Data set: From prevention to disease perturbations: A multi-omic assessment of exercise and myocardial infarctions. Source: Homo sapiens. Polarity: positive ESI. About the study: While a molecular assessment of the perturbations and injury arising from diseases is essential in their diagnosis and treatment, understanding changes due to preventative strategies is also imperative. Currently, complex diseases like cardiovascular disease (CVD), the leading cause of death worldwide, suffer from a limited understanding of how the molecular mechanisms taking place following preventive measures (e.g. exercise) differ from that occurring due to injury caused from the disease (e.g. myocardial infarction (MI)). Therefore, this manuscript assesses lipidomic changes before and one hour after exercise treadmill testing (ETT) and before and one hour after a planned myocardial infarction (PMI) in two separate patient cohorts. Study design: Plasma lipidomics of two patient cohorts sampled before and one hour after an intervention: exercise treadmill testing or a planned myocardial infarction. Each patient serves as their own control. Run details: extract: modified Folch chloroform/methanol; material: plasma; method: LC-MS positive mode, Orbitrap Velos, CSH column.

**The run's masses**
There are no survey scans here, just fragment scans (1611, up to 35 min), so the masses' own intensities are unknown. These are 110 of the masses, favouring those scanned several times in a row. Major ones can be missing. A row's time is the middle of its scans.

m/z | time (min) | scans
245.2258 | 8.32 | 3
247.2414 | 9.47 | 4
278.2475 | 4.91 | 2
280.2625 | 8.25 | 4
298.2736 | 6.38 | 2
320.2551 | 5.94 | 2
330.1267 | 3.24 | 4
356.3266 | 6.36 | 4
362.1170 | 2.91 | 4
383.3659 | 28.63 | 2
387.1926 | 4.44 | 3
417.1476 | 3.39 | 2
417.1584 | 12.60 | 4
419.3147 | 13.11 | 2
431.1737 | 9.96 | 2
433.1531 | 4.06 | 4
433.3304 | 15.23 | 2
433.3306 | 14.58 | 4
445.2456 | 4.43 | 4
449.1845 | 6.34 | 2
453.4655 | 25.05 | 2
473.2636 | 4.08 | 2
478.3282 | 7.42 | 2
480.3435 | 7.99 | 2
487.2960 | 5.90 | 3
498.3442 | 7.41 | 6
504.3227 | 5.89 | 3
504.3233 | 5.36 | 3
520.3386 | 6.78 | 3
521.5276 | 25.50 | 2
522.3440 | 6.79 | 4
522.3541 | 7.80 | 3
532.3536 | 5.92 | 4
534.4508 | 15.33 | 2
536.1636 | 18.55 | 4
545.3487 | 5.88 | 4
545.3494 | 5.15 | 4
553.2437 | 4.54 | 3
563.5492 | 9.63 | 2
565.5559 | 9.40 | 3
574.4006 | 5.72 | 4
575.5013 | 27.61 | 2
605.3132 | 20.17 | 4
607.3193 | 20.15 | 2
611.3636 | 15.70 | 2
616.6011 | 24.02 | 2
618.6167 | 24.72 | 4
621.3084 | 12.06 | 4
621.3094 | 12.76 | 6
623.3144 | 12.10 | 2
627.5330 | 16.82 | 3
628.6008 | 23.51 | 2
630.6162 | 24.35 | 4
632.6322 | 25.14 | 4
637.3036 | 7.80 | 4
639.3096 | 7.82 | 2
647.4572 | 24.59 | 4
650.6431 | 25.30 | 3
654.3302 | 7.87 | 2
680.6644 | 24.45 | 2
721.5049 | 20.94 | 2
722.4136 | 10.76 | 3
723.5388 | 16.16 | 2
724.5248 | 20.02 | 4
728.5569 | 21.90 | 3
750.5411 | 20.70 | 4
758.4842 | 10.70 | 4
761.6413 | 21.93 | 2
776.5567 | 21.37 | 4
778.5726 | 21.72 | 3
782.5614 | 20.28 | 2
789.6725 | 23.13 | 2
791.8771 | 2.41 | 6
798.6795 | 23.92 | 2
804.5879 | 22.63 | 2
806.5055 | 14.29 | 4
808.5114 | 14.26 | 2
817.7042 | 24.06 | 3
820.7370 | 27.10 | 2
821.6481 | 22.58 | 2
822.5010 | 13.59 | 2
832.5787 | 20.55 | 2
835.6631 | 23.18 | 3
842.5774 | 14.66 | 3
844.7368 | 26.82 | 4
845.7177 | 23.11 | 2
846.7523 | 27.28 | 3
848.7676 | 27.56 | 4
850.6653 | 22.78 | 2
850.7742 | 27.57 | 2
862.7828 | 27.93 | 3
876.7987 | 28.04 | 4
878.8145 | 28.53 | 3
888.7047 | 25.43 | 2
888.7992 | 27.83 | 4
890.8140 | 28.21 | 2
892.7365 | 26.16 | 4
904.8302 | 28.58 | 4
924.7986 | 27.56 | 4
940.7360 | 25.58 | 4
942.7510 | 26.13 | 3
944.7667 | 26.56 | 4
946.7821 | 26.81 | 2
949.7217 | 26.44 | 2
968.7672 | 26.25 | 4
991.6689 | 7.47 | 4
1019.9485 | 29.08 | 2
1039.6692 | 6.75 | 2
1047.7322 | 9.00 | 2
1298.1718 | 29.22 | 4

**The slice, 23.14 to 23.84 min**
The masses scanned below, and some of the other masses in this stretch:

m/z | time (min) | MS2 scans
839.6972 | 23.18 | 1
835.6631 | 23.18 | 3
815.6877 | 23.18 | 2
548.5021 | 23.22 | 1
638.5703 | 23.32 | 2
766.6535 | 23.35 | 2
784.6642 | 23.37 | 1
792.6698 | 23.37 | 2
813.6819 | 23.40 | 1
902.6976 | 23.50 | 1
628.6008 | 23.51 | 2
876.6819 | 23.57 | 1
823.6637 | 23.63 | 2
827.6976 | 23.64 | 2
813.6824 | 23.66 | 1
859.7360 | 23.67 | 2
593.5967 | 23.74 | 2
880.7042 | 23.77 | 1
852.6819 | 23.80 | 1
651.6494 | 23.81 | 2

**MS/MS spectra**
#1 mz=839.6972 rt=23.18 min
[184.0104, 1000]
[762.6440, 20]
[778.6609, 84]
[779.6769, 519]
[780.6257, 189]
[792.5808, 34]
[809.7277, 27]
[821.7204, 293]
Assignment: Tentative composition C49H96N2O6P+. A better scan would help confirm this.

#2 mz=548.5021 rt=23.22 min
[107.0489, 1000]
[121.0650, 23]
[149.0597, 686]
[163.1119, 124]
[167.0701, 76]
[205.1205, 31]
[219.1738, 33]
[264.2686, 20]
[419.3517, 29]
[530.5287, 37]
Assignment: [M+NH4]+ of C35H62O3; probably Irganox 1076, CCCCCCCCCCCCCCCCCCOC(=O)CCc1cc(C(C)(C)C)c(O)c(C(C)(C)C)c1 or a near isomer. (p = 0.81). Likely class: Fatty Acyls.
Peak formulas, by exact mass:
- 167.0701 C9H11O3+
- 163.1119 C11H15O+
- 149.0597 C9H9O2+
- 107.0489 C7H7O+

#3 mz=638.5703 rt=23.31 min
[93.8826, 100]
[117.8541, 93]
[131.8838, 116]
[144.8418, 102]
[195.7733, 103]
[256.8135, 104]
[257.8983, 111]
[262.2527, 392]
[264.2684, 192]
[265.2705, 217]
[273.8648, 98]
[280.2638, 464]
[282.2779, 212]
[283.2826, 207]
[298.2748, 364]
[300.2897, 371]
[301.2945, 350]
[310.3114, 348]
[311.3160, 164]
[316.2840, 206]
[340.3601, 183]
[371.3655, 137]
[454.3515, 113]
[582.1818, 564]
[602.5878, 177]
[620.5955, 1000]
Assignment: Tentative composition C39H76NO5+.

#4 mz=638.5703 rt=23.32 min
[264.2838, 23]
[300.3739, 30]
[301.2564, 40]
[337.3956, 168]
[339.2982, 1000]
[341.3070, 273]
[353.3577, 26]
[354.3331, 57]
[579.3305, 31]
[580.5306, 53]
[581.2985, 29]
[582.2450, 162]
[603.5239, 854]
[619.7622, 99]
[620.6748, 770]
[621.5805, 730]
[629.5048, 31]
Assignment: Tentative composition C39H76NO5+. Some main peaks are unassigned, so the spectrum may be mixed.

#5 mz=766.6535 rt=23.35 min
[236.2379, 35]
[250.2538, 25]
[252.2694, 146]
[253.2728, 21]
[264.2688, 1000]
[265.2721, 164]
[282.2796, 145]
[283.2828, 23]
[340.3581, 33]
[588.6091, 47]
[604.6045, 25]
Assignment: The ion is C46H88NO7+. (p = 1.00).
Peak formulas, by exact mass:
- 588.6091 C40H78NO+
- 282.2796 C18H36NO+
- 264.2688 C18H34N+
- 252.2694 C17H34N+

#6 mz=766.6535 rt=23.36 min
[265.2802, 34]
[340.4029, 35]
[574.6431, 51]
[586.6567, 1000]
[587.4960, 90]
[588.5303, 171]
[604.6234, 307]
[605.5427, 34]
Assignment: The ion is C46H88NO7+. A better scan would help confirm this.

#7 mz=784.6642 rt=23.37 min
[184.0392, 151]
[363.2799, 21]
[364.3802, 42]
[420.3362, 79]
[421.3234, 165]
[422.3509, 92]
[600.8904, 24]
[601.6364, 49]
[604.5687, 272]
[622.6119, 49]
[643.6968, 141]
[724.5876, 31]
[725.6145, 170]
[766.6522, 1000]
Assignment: Probably HexCer 40:1;O2, C46H89NO8, as [M+H]+. (p = 0.80).
Peak formulas, by exact mass:
- 766.6522 C46H88NO7+ loss of H2O
- 622.6119 C40H80NO3+
- 184.0392 C11H6NO2+

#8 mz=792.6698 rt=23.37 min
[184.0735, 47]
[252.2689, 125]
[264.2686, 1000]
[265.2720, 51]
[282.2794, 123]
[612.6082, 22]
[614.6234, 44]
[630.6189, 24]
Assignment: Probably HexCer 42:2;O2, C48H91NO8, as [M+H-H2O]+. (p = 0.82).
Peak formulas, by exact mass:
- 614.6234 C42H80NO+
- 282.2794 C18H36NO+
- 264.2686 C18H34N+
- 252.2689 C17H34N+

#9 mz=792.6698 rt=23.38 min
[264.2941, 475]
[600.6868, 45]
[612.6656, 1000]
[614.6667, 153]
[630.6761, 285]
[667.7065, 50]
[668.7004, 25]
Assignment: The ion is C48H90NO7+. A better scan would help confirm this.

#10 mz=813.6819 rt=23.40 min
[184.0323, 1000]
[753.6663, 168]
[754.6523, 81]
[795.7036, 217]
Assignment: Tentative composition C47H94N2O6P+. A better scan would help confirm this.

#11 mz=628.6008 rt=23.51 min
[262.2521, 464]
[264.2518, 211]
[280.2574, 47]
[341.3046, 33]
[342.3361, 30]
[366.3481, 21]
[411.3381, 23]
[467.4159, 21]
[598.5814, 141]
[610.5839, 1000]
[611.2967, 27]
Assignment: Tentative composition C42H78NO2+.

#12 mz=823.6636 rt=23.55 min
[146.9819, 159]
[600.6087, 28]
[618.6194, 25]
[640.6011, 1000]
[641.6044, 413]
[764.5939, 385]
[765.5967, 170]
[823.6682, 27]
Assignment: Likely formula C46H93N2O6P ([M+Na]+, ion C46H93N2NaO6P+). (p = 0.89). Likely class: Sphingolipids.
Peak formulas, by exact mass:
- 823.6682 precursor
- 764.5939 C43H84NNaO6P+ loss of C3H9N
- 146.9819 C2H5NaO4P+

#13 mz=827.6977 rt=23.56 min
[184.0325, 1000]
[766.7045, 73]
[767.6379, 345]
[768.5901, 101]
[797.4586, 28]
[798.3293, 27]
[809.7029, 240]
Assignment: Tentative composition C48H96N2O6P+. A better scan would help confirm this.

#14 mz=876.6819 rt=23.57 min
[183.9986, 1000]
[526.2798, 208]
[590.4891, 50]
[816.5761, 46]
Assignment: Tentative composition C52H95NO7P+. A better scan would help confirm this.

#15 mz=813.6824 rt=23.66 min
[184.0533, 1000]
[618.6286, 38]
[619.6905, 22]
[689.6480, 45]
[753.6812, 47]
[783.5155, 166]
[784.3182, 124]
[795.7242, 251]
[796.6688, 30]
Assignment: Tentative composition C47H94N2O6P+. A better scan would help confirm this.

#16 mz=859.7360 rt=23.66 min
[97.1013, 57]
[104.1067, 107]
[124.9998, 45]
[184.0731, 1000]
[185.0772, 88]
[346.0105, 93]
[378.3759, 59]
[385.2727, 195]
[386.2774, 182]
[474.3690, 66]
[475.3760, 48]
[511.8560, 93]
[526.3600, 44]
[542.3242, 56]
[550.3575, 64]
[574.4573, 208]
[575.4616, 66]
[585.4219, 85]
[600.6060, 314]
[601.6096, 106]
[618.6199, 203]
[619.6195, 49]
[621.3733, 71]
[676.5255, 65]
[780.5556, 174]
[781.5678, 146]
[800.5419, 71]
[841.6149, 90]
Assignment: Small ions: 104.1067 C5H14NO+, 97.1013 C7H13+. Formula: undetermined. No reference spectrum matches.

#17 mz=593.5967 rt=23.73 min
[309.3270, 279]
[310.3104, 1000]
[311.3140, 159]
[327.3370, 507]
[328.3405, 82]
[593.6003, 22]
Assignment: [M+H]+ of C38H76N2O2; probably CCCCCCCCCCCCCCCCCC(=O)NCCNC(=O)CCCCCCCCCCCCCCCCC or a near isomer. (p = 0.75). Likely class: Fatty Acyls.
Peak formulas, by exact mass:
- 593.6003 precursor
- 327.3370 C20H43N2O+
- 310.3104 C20H40NO+
- 309.3270 C20H41N2+

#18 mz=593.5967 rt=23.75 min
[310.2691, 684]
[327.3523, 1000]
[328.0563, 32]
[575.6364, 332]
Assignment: Tentative composition C38H77N2O2+. A better scan would help confirm this. Some main peaks are unassigned, so the spectrum may be mixed.

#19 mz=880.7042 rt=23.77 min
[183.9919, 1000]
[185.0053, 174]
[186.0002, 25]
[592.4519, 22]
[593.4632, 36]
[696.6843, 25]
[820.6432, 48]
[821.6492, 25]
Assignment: Tentative composition C52H97NO7P+. The selected precursor is its M+2 isotope peak. (p = 0.64)

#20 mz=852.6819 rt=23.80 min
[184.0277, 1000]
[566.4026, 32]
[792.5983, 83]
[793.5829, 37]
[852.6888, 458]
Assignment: Tentative composition C50H95NO7P+. A better scan would help confirm this. (p = 0.71).
Peak formulas, by exact mass:
- 852.6888 precursor
- 184.0277 C8H9O3P+•

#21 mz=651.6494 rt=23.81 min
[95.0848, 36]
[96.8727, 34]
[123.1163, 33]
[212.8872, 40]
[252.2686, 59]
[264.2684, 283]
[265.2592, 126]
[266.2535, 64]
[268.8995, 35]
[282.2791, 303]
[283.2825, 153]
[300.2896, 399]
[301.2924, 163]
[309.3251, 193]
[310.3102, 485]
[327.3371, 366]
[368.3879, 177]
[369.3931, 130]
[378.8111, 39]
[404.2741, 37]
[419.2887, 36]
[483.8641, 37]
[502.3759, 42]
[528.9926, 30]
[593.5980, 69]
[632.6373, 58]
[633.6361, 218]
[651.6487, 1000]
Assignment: Reads as inorganic or metal-containing ion. A better scan would help confirm this. (p = 0.78)

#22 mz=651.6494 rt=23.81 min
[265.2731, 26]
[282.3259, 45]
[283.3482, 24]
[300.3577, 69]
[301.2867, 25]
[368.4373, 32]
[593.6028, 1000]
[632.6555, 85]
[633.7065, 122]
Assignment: Reads as inorganic or metal-containing ion. (p = 0.65)

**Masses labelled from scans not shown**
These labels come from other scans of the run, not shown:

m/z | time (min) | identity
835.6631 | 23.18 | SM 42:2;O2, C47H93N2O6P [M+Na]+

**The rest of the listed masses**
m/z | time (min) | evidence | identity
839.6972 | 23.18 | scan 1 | tentatively C49H96N2O6P+
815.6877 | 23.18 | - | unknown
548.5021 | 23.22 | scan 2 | likely Irganox 1076 or an isomer, C35H62O3 [M+NH4]+, usually a lab contaminant
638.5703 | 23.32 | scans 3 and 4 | tentatively C39H76NO5+
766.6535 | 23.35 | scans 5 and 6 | C46H88NO7+
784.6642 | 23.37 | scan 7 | likely HexCer 40:1;O2, C46H89NO8 [M+H]+
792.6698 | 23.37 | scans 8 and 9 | likely HexCer 42:2;O2, C48H91NO8 [M+H-H2O]+
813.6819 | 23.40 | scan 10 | tentatively C47H94N2O6P+
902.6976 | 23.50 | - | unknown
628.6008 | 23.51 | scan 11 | tentatively C42H78NO2+
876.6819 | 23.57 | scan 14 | tentatively C52H95NO7P+
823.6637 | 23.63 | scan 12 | probably C46H93N2O6P [M+Na]+
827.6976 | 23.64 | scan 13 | tentatively C48H96N2O6P+
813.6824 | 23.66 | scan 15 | tentatively C47H94N2O6P+
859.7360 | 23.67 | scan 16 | unknown
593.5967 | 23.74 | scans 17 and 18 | likely CCCCCCCCCCCCCCCCCC(=O)NCCNC(=O)CCCCCCCCCCCCCCCCC or an isomer, C38H76N2O2 [M+H]+, usually a lab contaminant
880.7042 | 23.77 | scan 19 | perhaps an isotope peak of C52H97NO7P+
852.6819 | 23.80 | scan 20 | tentatively C50H95NO7P+
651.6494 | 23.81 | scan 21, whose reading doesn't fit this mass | unknown